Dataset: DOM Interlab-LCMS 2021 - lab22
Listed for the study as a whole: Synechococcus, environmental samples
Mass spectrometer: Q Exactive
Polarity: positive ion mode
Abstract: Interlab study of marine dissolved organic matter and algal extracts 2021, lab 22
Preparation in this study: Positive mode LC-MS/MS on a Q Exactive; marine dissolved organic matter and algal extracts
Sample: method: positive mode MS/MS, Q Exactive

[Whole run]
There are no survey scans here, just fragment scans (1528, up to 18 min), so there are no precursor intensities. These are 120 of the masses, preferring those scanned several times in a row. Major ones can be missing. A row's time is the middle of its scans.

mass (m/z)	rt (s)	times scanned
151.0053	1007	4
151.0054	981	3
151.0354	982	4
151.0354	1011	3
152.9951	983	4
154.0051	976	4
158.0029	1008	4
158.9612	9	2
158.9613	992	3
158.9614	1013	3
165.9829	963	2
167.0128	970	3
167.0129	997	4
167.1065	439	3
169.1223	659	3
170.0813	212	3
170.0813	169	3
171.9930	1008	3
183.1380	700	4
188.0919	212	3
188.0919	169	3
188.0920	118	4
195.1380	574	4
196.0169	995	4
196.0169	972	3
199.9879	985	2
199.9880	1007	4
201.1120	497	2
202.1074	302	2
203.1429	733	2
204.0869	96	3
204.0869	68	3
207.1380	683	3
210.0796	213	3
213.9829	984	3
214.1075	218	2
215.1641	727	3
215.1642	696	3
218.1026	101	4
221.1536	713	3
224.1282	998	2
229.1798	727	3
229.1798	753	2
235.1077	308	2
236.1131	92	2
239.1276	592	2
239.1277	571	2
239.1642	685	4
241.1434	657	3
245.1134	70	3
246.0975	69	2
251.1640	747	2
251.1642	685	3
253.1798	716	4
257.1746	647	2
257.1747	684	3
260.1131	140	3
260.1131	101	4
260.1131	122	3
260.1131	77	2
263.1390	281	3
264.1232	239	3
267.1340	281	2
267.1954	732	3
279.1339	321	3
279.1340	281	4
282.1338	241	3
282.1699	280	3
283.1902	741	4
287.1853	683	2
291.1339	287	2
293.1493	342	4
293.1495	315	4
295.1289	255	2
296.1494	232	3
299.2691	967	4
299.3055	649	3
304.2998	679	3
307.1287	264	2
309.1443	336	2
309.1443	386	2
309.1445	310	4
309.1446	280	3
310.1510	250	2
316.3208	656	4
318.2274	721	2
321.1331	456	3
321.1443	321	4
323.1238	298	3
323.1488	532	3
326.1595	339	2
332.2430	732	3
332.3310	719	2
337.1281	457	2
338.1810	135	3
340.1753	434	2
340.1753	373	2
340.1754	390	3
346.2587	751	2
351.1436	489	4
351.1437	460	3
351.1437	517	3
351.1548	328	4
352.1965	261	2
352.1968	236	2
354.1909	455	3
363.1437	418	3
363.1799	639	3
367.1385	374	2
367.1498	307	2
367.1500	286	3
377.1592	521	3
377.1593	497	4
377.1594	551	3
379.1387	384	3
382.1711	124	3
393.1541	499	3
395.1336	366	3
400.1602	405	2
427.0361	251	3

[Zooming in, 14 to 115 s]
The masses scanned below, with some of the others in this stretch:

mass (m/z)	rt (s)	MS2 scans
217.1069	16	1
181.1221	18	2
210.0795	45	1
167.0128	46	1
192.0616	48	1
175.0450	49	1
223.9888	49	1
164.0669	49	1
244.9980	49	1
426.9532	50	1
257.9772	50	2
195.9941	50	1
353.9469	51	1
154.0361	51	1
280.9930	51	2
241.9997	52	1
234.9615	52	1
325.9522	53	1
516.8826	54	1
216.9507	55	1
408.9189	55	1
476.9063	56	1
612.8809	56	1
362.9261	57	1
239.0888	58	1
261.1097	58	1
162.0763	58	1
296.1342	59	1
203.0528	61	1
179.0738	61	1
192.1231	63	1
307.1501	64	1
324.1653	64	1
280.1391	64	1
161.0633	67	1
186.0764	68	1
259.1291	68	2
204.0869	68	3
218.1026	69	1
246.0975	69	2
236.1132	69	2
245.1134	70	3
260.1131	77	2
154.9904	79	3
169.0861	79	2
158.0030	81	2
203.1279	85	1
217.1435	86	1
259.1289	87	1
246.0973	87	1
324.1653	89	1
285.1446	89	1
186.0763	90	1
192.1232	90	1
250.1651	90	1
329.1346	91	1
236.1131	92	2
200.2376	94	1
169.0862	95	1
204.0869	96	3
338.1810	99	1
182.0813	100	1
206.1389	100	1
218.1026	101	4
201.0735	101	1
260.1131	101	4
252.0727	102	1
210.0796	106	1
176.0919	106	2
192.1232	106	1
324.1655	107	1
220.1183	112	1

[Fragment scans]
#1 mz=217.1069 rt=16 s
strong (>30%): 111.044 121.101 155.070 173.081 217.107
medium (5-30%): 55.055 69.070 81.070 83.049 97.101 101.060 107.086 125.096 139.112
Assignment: C10H17O5+; most likely C10H16O5 as [M+H]+. No structure assigned. (p = 0.77).
Peak assignments:
  217.107: C10H17O5+ precursor
  173.081: C8H13O4+ loss of C2H4O
  155.070: C8H11O3+ loss of C2H6O2
  139.112: C9H15O+ loss of CH2O4
  125.096: C8H13O+ loss of C2H4O4
  121.101: C9H13+ loss of CH4O5
  111.044: C6H7O2+ loss of C4H10O3
  107.086: C8H11+ loss of C2H6O5
  101.060: C5H9O2+ loss of C5H8O3
  97.101: C7H13+ loss of C3H4O5
  83.049: C5H7O+ loss of C5H10O4
  81.070: C6H9+ loss of C4H8O5
  69.070: C5H9+ loss of C5H8O5
  55.055: C4H7+ loss of C6H10O5

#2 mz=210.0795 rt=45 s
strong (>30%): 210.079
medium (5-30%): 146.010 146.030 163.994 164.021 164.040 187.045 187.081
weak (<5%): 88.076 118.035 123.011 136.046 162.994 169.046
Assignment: Small ions: 88.076 C4H10NO+. No confident formula. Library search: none.

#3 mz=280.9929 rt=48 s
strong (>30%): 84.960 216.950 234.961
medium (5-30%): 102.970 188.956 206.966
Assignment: Likely inorganic or metal-containing ion. (p = 0.80)

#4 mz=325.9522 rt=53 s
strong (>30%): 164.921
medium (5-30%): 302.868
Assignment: Likely inorganic or metal-containing ion. (p = 0.65)

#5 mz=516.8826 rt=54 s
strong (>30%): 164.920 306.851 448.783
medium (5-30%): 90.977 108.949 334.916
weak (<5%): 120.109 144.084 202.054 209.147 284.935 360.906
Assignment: Likely inorganic or metal-containing ion. (p = 0.65)

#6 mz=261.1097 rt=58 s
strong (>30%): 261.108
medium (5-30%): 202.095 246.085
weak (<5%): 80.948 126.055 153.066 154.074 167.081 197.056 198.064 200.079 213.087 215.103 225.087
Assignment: Small ions: 167.081 C8H11N2O2+, 153.066 C7H9N2O2+, 126.055 C6H8NO2+. No confident formula. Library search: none.

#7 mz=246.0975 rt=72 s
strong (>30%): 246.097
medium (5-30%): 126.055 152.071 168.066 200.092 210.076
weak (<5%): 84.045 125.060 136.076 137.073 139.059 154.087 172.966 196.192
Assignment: Composition C10H16NO6+; not identified further. (p = 0.96).
Ranked candidates for C10H15NO6 [M+H]+:
  0.10 Mycosporine glycine, COC1=C(NCC(=O)O)CC(O)(CO)CC1=O
  0.07 5-[(4-carboxy-2-oxobutyl)amino]-4-oxopentanoic acid, O=C(O)CCC(=O)CNCC(=O)CCC(=O)O
  0.83 none of these
Peak assignments:
  246.097: C10H16NO6+ precursor
  210.076: C10H12NO4+ loss of 2 H2O
  200.092: C9H14NO4+ loss of CH2O2
  168.066: C8H10NO3+ loss of C2H6O3
  154.087: C8H12NO2+ loss of C2H4O4
  152.071: C8H10NO2+ loss of C2H6O4
  136.076: C8H10NO+ loss of C2H6O5
  126.055: C6H8NO2+ loss of C4H8O4
  125.060: C7H9O2+ loss of C3H7NO4
  84.045: C4H6NO+ loss of C6H10O5

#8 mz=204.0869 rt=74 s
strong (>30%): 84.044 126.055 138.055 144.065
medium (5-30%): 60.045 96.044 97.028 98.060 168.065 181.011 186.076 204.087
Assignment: Composition C8H14NO5+; not identified further. (p = 1.00). Class: Organooxygen compounds. Possibly formed in the source.
Peak assignments:
  204.087: C8H14NO5+ precursor
  186.076: C8H12NO4+ loss of H2O
  168.065: C8H10NO3+ loss of 2 H2O
  144.065: C6H10NO3+ loss of C2H4O2
  138.055: C7H8NO2+
  126.055: C6H8NO2+ loss of C2H6O3
  98.060: C5H8NO+ loss of C3H6O4
  97.028: C5H5O2+ loss of C3H9NO3
  96.044: C5H6NO+ loss of C3H8O4
  84.044: C4H6NO+ loss of C4H8O4
  60.045: C2H6NO+ loss of C6H8O4

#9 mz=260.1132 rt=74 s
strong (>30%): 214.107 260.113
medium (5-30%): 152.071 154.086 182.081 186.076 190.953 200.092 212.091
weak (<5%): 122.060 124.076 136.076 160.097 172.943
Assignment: C11H18NO6+; most likely C11H17NO6 as [M+H]+. No structure assigned. (p = 0.91).
Peak assignments:
  260.113: C11H18NO6+ precursor
  214.107: C10H16NO4+ loss of CH2O2
  212.091: C10H14NO4+ loss of CH4O2
  200.092: C9H14NO4+ loss of C2H4O2
  186.076: C8H12NO4+ loss of C3H6O2
  182.081: C9H12NO3+ loss of C2H6O3
  160.097: C7H14NO3+ loss of C4H4O3
  154.086: C8H12NO2+ loss of C3H6O4
  152.071: C8H10NO2+ loss of C3H8O4
  136.076: C8H10NO+ loss of C3H8O5
  124.076: C7H10NO+ loss of C4H8O5
  122.060: C7H8NO+ loss of C4H10O5

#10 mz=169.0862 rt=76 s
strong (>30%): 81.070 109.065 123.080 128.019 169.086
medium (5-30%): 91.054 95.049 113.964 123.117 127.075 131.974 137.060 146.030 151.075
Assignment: Composition C9H13O3+; not identified further. (p = 1.00).
Peak assignments:
  169.086: C9H13O3+ precursor
  151.075: C9H11O2+ loss of H2O
  137.060: C8H9O2+ loss of CH4O
  127.075: C7H11O2+ loss of C2H2O
  123.080: C8H11O+ loss of CH2O2
  109.065: C7H9O+ loss of C2H4O2
  95.049: C6H7O+ loss of C3H6O2
  91.054: C7H7+ loss of C2H6O3
  81.070: C6H9+ loss of C3H4O3

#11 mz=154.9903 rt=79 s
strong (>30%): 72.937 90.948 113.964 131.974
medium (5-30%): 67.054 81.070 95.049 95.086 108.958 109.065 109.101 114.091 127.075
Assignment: Likely inorganic or metal-containing ion. (p = 0.80)

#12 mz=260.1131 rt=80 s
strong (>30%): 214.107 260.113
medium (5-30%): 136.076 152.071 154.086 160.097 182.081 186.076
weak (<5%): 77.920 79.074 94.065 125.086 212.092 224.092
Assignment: C11H18NO6+; most likely C11H17NO6 as [M+H]+. No structure assigned. (p = 0.86).
Ranked candidates for C11H17NO6 [M+H]+:
  0.11 COC(=O)CNC1=C(OC)C(=O)CC(O)(CO)C1
  0.11 COC1=C(NC(C)C(=O)O)CC(O)(CO)CC1=O
  0.78 none of these
Peak assignments:
  260.113: C11H18NO6+ precursor
  224.092: C11H14NO4+ loss of 2 H2O
  214.107: C10H16NO4+ loss of CH2O2
  212.092: C10H14NO4+ loss of CH4O2
  186.076: C8H12NO4+ loss of C3H6O2
  182.081: C9H12NO3+ loss of C2H6O3
  160.097: C7H14NO3+ loss of C4H4O3
  154.086: C8H12NO2+ loss of C3H6O4
  152.071: C8H10NO2+ loss of C3H8O4
  136.076: C8H10NO+ loss of C3H8O5
  94.065: C6H8N+ loss of C5H10O6

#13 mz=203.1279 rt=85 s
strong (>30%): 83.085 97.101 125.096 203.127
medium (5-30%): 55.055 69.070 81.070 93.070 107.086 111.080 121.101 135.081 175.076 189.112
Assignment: Tentatively COC(=O)CCCCCCCC(=O)O or a related isomer (C10H18O4, [M+H]+). (p = 0.51).
Ranked candidates for C10H18O4 [M+H]+:
  0.37 COC(=O)CCCCCCCC(=O)O
  0.09 Sebacic acid, O=C(O)CCCCCCCCC(=O)O
  0.54 none of these
Peak assignments:
  203.127: C10H19O4+ precursor
  189.112: C9H17O4+ loss of CH2
  135.081: C9H11O+
  125.096: C8H13O+ loss of C2H6O3
  121.101: C9H13+
  111.080: C7H11O+ loss of C3H8O3
  107.086: C8H11+
  97.101: C7H13+ loss of C3H6O4
  93.070: C7H9+
  83.085: C6H11+ loss of C4H8O4
  81.070: C6H9+ loss of C4H10O4
  69.070: C5H9+ loss of C5H10O4
  55.055: C4H7+ loss of C6H12O4

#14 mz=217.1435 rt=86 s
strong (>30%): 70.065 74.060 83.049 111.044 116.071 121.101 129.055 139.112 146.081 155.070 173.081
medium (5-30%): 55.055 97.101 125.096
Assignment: Small ions: 173.081 C8H13O4+, 146.081 C6H12NO3+, 139.112 C9H15O+, 129.055 C6H9O3+, 125.096 C8H13O+, 97.101 C7H13+, 83.049 C5H7O+, 70.065 C4H8N+, 55.055 C4H7+. Commonly read as 70.065 (proline immonium), though other structures fit. No confident formula. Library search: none.

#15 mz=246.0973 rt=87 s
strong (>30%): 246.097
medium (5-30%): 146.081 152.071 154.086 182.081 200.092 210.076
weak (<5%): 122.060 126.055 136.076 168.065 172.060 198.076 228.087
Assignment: Tentatively Mycosporine glycine, COC1=C(NCC(=O)O)CC(O)(CO)CC1=O (C10H15NO6, [M+H]+). (p = 0.53).
Ranked candidates for C10H15NO6 [M+H]+:
  0.53 Mycosporine glycine, COC1=C(NCC(=O)O)CC(O)(CO)CC1=O
  0.47 none of these
Peak assignments:
  246.097: C10H16NO6+ precursor
  228.087: C10H14NO5+ loss of H2O
  210.076: C10H12NO4+ loss of 2 H2O
  200.092: C9H14NO4+ loss of CH2O2
  198.076: C9H12NO4+ loss of CH4O2
  182.081: C9H12NO3+ loss of CH2O2 + H2O
  172.060: C7H10NO4+ loss of C3H6O2
  168.065: C8H10NO3+ loss of C2H6O3
  154.086: C8H12NO2+ loss of C2H4O4
  152.071: C8H10NO2+ loss of C2H6O4
  146.081: C6H12NO3+ loss of C4H4O3
  136.076: C8H10NO+ loss of C2H6O5
  126.055: C6H8NO2+ loss of C4H8O4
  122.060: C7H8NO+ loss of C3H8O5

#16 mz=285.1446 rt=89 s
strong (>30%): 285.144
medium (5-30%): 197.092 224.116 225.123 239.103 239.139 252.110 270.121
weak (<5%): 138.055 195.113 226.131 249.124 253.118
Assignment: Likely Palythene, CC=CNC1=C(OC)C(=NCC(=O)O)CC(O)(CO)C1 (C13H20N2O5, [M+H]+). (p = 0.76).
Ranked candidates for C13H20N2O5 [M+H]+:
  0.76 Palythene, CC=CNC1=C(OC)C(=NCC(=O)O)CC(O)(CO)C1
  0.24 none of these
Peak assignments:
  285.144: C13H21N2O5+ precursor
  270.121: C12H18N2O5+•
  253.118: C12H17N2O4+ loss of CH4O
  252.110: C12H16N2O4+•
  249.124: C13H17N2O3+ loss of 2 H2O
  239.139: C12H19N2O3+ loss of CH2O2
  239.103: C11H15N2O4+ loss of C2H6O
  226.131: C11H18N2O3+•
  225.123: C11H17N2O3+ loss of C2H4O2
  224.116: C11H16N2O3+•
  197.092: C9H13N2O3+ loss of C4H8O2
  195.113: C10H15N2O2+ loss of C3H6O3
  138.055: C7H8NO2+ loss of C6H13NO3

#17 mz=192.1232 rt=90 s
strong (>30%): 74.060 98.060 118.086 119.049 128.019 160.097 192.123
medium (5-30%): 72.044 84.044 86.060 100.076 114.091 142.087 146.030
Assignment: C8H18NO4+; most likely C8H17NO4 as [M+H]+. No structure assigned. (p = 0.86).
Peak assignments:
  192.123: C8H18NO4+ precursor
  160.097: C7H14NO3+ loss of CH4O
  142.087: C7H12NO2+
  118.086: C5H12NO2+ loss of C3H6O2
  114.091: C6H12NO+ loss of C2H6O3
  100.076: C5H10NO+ loss of C3H8O3
  98.060: C5H8NO+
  86.060: C4H8NO+ loss of C4H10O3
  84.044: C4H6NO+
  74.060: C3H8NO+ loss of C5H10O3
  72.044: C3H6NO+ loss of C5H12O3

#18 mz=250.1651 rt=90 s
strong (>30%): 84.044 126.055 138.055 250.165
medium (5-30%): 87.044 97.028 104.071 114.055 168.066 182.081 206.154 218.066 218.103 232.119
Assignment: Small ions: 104.071 C4H10NO2+, 87.044 C4H7O2+. No confident formula. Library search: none.

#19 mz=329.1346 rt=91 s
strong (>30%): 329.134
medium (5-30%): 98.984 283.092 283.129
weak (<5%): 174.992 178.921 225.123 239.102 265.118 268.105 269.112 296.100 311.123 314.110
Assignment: C14H21N2O7+; most likely C14H20N2O7 as [M+H]+. No structure assigned. (p = 0.93). Class: Carboxylic acids and derivatives.
Ranked candidates for C14H20N2O7 [M+H]+:
  0.48 CC=C(NC1=C(OC)C(=NCC(=O)O)CC(O)(CO)C1)C(=O)O
  0.10 COC1=C(NCC(=O)O)CC(=CO)C=C1NC(C(=O)O)C(C)O
  0.42 none of these
Peak assignments:
  329.134: C14H21N2O7+ precursor
  314.110: C13H18N2O7+•
  311.123: C14H19N2O6+ loss of H2O
  296.100: C13H16N2O6+•
  283.129: C13H19N2O5+ loss of CH2O2
  283.092: C12H15N2O6+ loss of C2H6O
  269.112: C12H17N2O5+ loss of C2H4O2
  268.105: C12H16N2O5+•
  265.118: C13H17N2O4+ loss of CH2O2 + H2O
  239.102: C11H15N2O4+ loss of C3H6O3
  225.123: C11H17N2O3+ loss of C3H4O4

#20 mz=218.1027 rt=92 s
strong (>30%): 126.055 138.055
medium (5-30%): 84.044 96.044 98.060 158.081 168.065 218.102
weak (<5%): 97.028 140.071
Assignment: Composition C9H16NO5+; not identified further. Possibly formed in the source. (p = 1.00).
Peak assignments:
  218.102: C9H16NO5+ precursor
  168.065: C8H10NO3+
  158.081: C7H12NO3+ loss of C2H4O2
  140.071: C7H10NO2+ loss of C2H6O3
  138.055: C7H8NO2+
  126.055: C6H8NO2+ loss of C3H8O3
  98.060: C5H8NO+ loss of C4H8O4
  97.028: C5H5O2+ loss of C4H11NO3
  96.044: C5H6NO+ loss of C4H10O4
  84.044: C4H6NO+ loss of C5H10O4

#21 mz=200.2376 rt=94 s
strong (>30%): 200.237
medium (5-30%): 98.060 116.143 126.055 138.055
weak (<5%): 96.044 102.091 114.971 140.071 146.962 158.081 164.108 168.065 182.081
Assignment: Ion formula probably C13H30N+. This spectrum alone may not be enough to confirm it.

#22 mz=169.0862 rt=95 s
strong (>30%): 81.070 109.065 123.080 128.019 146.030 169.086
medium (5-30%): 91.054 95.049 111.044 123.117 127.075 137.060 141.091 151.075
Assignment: Composition C9H13O3+; not identified further. (p = 1.00).
Peak assignments:
  169.086: C9H13O3+ precursor
  151.075: C9H11O2+ loss of H2O
  141.091: C8H13O2+ loss of CO
  137.060: C8H9O2+ loss of CH4O
  127.075: C7H11O2+ loss of C2H2O
  123.080: C8H11O+ loss of CH2O2
  111.044: C6H7O2+ loss of C3H6O
  109.065: C7H9O+ loss of C2H4O2
  95.049: C6H7O+ loss of C3H6O2
  91.054: C7H7+ loss of C2H6O3
  81.070: C6H9+ loss of C3H4O3

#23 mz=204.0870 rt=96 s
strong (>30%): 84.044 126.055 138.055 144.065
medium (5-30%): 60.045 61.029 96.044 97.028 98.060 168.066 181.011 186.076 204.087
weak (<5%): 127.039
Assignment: Composition C8H14NO5+; not identified further. Possibly formed in the source. (p = 1.00).
Peak assignments:
  204.087: C8H14NO5+ precursor
  186.076: C8H12NO4+ loss of H2O
  168.066: C8H10NO3+ loss of 2 H2O
  144.065: C6H10NO3+ loss of C2H4O2
  138.055: C7H8NO2+
  127.039: C6H7O3+ loss of C2H7NO2
  126.055: C6H8NO2+ loss of C2H6O3
  98.060: C5H8NO+ loss of C3H6O4
  97.028: C5H5O2+ loss of C3H9NO3
  96.044: C5H6NO+ loss of C3H8O4
  84.044: C4H6NO+ loss of C4H8O4
  61.029: C2H5O2+ loss of C6H9NO3
  60.045: C2H6NO+ loss of C6H8O4

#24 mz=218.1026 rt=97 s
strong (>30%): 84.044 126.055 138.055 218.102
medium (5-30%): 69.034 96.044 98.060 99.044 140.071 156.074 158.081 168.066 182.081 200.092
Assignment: Composition C9H16NO5+; not identified further. Possibly formed in the source. (p = 1.00).
Peak assignments:
  218.102: C9H16NO5+ precursor
  200.092: C9H14NO4+ loss of H2O
  182.081: C9H12NO3+ loss of 2 H2O
  168.066: C8H10NO3+
  158.081: C7H12NO3+ loss of C2H4O2
  140.071: C7H10NO2+ loss of C2H6O3
  138.055: C7H8NO2+
  126.055: C6H8NO2+ loss of C3H8O3
  99.044: C5H7O2+ loss of C4H9NO3
  98.060: C5H8NO+ loss of C4H8O4
  96.044: C5H6NO+ loss of C4H10O4
  84.044: C4H6NO+ loss of C5H10O4
  69.034: C4H5O+ loss of C5H11NO4

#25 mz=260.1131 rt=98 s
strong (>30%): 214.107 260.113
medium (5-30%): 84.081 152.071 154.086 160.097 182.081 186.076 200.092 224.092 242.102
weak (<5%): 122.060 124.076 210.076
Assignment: C11H18NO6+; most likely C11H17NO6 as [M+H]+. No structure assigned. (p = 0.96). Class: Carboxylic acids and derivatives.
Peak assignments:
  260.113: C11H18NO6+ precursor
  242.102: C11H16NO5+ loss of H2O
  224.092: C11H14NO4+ loss of 2 H2O
  214.107: C10H16NO4+ loss of CH2O2
  210.076: C10H12NO4+
  200.092: C9H14NO4+ loss of C2H4O2
  186.076: C8H12NO4+ loss of C3H6O2
  182.081: C9H12NO3+ loss of C2H6O3
  160.097: C7H14NO3+ loss of C4H4O3
  154.086: C8H12NO2+ loss of C3H6O4
  152.071: C8H10NO2+ loss of C3H8O4
  124.076: C7H10NO+ loss of C4H8O5
  122.060: C7H8NO+ loss of C4H10O5
  84.081: C5H10N+ loss of C6H8O6

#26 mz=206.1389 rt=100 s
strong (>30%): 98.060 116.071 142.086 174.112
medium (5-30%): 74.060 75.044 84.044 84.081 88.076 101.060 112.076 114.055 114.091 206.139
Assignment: C9H20NO4+; most likely C9H19NO4 as [M+H]+. No structure assigned. (p = 0.85).
Peak assignments:
  206.139: C9H20NO4+ precursor
  174.112: C8H16NO3+ loss of CH4O
  142.086: C7H12NO2+
  116.071: C5H10NO2+ loss of C4H10O2
  114.091: C6H12NO+ loss of C3H8O3
  112.076: C6H10NO+
  101.060: C5H9O2+ loss of C4H11NO2
  98.060: C5H8NO+
  88.076: C4H10NO+ loss of C5H10O3
  84.081: C5H10N+ loss of C4H10O4
  84.044: C4H6NO+
  75.044: C3H7O2+ loss of C6H13NO2
  74.060: C3H8NO+ loss of C6H12O3

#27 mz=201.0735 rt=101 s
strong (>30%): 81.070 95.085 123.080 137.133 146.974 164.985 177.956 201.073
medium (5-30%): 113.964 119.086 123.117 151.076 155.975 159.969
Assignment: No confident formula. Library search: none.

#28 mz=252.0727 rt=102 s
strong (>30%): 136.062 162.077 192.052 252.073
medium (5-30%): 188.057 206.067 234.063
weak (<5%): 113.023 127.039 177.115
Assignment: Tentatively 2-(9H-purin-6-ylamino)butanedioic acid, O=C(O)CC(Nc1ncnc2[nH]cnc12)C(=O)O (C9H9N5O4, [M+H]+). (p = 0.70).
Ranked candidates for C9H9N5O4 [M+H]+:
  0.70 2-(9H-purin-6-ylamino)butanedioic acid, O=C(O)CC(Nc1ncnc2[nH]cnc12)C(=O)O
  0.30 none of these
Peak assignments:
  252.073: C9H10N5O4+ precursor
  234.063: C9H8N5O3+ loss of H2O
  206.067: C8H8N5O2+ loss of CH2O2
  192.052: C7H6N5O2+ loss of C2H4O2
  188.057: C8H6N5O+ loss of CH2O2 + H2O
  162.077: C7H8N5+ loss of C2H2O4
  136.062: C5H6N5+ loss of C4H4O4
  127.039: C6H7O3+ loss of C3H3N5O
  113.023: C5H5O3+ loss of C4H5N5O

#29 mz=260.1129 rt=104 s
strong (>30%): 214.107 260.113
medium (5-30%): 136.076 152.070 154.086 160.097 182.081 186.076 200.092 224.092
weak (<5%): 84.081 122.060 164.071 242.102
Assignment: C11H18NO6+; most likely C11H17NO6 as [M+H]+. No structure assigned. (p = 0.95). Class: Carboxylic acids and derivatives.
Peak assignments:
  260.113: C11H18NO6+ precursor
  242.102: C11H16NO5+ loss of H2O
  224.092: C11H14NO4+ loss of 2 H2O
  214.107: C10H16NO4+ loss of CH2O2
  200.092: C9H14NO4+ loss of C2H4O2
  186.076: C8H12NO4+ loss of C3H6O2
  182.081: C9H12NO3+ loss of C2H6O3
  164.071: C9H10NO2+
  160.097: C7H14NO3+ loss of C4H4O3
  154.086: C8H12NO2+ loss of C3H6O4
  152.070: C8H10NO2+ loss of C3H8O4
  136.076: C8H10NO+ loss of C3H8O5
  122.060: C7H8NO+ loss of C4H10O5
  84.081: C5H10N+ loss of C6H8O6

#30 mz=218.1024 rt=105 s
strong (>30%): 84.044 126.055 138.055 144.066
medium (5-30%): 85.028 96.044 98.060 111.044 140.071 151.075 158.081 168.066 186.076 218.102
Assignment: Composition C9H16NO5+; not identified further. Possibly formed in the source. (p = 1.00).
Peak assignments:
  218.102: C9H16NO5+ precursor
  186.076: C8H12NO4+ loss of CH4O
  168.066: C8H10NO3+
  158.081: C7H12NO3+ loss of C2H4O2
  144.066: C6H10NO3+ loss of C3H6O2
  140.071: C7H10NO2+ loss of C2H6O3
  138.055: C7H8NO2+
  126.055: C6H8NO2+ loss of C3H8O3
  111.044: C6H7O2+ loss of C3H9NO3
  98.060: C5H8NO+ loss of C4H8O4
  96.044: C5H6NO+ loss of C4H10O4
  85.028: C4H5O2+ loss of C5H11NO3
  84.044: C4H6NO+ loss of C5H10O4

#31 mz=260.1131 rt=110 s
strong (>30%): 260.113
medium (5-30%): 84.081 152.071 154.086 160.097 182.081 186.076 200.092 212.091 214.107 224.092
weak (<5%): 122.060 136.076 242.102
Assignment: C11H18NO6+; most likely C11H17NO6 as [M+H]+. No structure assigned. (p = 0.95).
Peak assignments:
  260.113: C11H18NO6+ precursor
  242.102: C11H16NO5+ loss of H2O
  224.092: C11H14NO4+ loss of 2 H2O
  214.107: C10H16NO4+ loss of CH2O2
  212.091: C10H14NO4+ loss of CH4O2
  200.092: C9H14NO4+ loss of C2H4O2
  186.076: C8H12NO4+ loss of C3H6O2
  182.081: C9H12NO3+ loss of C2H6O3
  160.097: C7H14NO3+ loss of C4H4O3
  154.086: C8H12NO2+ loss of C3H6O4
  152.071: C8H10NO2+ loss of C3H8O4
  136.076: C8H10NO+ loss of C3H8O5
  122.060: C7H8NO+ loss of C4H10O5
  84.081: C5H10N+ loss of C6H8O6

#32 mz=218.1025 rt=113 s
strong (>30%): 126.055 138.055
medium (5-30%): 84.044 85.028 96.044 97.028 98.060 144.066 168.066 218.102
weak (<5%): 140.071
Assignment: Composition C9H16NO5+; not identified further. (p = 1.00). Class: Organooxygen compounds. Possibly formed in the source.
Peak assignments:
  218.102: C9H16NO5+ precursor
  168.066: C8H10NO3+
  144.066: C6H10NO3+ loss of C3H6O2
  140.071: C7H10NO2+ loss of C2H6O3
  138.055: C7H8NO2+
  126.055: C6H8NO2+ loss of C3H8O3
  98.060: C5H8NO+ loss of C4H8O4
  97.028: C5H5O2+ loss of C4H11NO3
  96.044: C5H6NO+ loss of C4H10O4
  85.028: C4H5O2+ loss of C5H11NO3
  84.044: C4H6NO+ loss of C5H10O4

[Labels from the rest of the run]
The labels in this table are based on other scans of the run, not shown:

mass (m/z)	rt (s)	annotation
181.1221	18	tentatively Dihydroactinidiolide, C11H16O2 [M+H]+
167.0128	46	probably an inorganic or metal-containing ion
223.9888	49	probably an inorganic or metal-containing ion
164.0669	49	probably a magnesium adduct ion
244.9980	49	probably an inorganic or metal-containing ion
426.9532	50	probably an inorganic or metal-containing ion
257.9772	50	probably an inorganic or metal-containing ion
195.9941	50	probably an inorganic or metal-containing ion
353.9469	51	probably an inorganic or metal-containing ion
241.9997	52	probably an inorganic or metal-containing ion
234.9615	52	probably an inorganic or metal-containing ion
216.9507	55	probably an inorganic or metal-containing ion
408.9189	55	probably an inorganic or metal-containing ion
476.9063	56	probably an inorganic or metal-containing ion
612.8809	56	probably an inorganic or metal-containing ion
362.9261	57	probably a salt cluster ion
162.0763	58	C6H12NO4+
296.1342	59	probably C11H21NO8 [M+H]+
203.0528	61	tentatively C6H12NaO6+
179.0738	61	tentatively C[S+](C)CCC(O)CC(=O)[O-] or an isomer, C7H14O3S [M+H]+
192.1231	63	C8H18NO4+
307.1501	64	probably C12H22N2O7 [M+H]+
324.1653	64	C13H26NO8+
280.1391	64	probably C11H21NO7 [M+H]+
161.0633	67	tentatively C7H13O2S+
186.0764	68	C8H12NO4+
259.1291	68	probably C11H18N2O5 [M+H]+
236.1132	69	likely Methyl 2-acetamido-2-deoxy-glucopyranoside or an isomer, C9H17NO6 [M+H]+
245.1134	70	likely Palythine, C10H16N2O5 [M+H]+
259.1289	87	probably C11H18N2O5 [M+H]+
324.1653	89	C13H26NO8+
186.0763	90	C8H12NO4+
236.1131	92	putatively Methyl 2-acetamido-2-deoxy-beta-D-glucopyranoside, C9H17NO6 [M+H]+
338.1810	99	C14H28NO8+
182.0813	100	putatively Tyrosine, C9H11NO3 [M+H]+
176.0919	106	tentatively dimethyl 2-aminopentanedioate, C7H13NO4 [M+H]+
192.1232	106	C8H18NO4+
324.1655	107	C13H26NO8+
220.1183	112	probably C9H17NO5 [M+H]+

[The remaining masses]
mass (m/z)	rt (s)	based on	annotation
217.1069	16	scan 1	probably C10H16O5 [M+H]+
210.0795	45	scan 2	not assigned
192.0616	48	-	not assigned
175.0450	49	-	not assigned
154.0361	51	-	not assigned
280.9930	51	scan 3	probably an inorganic or metal-containing ion
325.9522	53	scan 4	probably an inorganic or metal-containing ion
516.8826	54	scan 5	probably an inorganic or metal-containing ion
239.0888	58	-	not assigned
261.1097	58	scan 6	not assigned
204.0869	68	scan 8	C8H14NO5+
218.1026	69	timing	probably [M+H-H2O]+ of the molecule that gives 236.1132 (likely Methyl 2-acetamido-2-deoxy-glucopyranoside or an isomer)
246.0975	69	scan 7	C10H16NO6+
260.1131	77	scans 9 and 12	probably C11H17NO6 [M+H]+
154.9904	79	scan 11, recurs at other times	probably an inorganic or metal-containing ion (perhaps background, or a peak's tail)
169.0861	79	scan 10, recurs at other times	C9H13O3+ (perhaps background, or a peak's tail)
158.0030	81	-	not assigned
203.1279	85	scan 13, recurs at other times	tentatively COC(=O)CCCCCCCC(=O)O or an isomer, C10H18O4 [M+H]+ (perhaps background, or a peak's tail)
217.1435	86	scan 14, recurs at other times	not assigned (perhaps background, or a peak's tail)
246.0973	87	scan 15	tentatively Mycosporine glycine, C10H15NO6 [M+H]+
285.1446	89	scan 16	likely Palythene, C13H20N2O5 [M+H]+
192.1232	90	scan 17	probably C8H17NO4 [M+H]+
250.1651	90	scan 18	not assigned
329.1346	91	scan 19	probably C14H20N2O7 [M+H]+
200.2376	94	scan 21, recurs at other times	tentatively C13H30N+ (perhaps background, or a peak's tail)
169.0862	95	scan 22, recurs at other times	C9H13O3+ (perhaps background, or a peak's tail)
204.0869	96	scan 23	C8H14NO5+
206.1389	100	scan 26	probably C9H19NO4 [M+H]+
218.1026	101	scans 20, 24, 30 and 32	C9H16NO5+
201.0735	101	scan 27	not assigned
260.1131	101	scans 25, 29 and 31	probably C11H17NO6 [M+H]+
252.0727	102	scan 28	tentatively 2-(9H-purin-6-ylamino)butanedioic acid, C9H9N5O4 [M+H]+
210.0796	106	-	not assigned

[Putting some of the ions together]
- At 69 s, 2 masses probably come from one molecule, likely Methyl 2-acetamido-2-deoxy-glucopyranoside or an isomer (C9H17NO6): 236.1132 [M+H]+ and 218.1026 [M+H-H2O]+.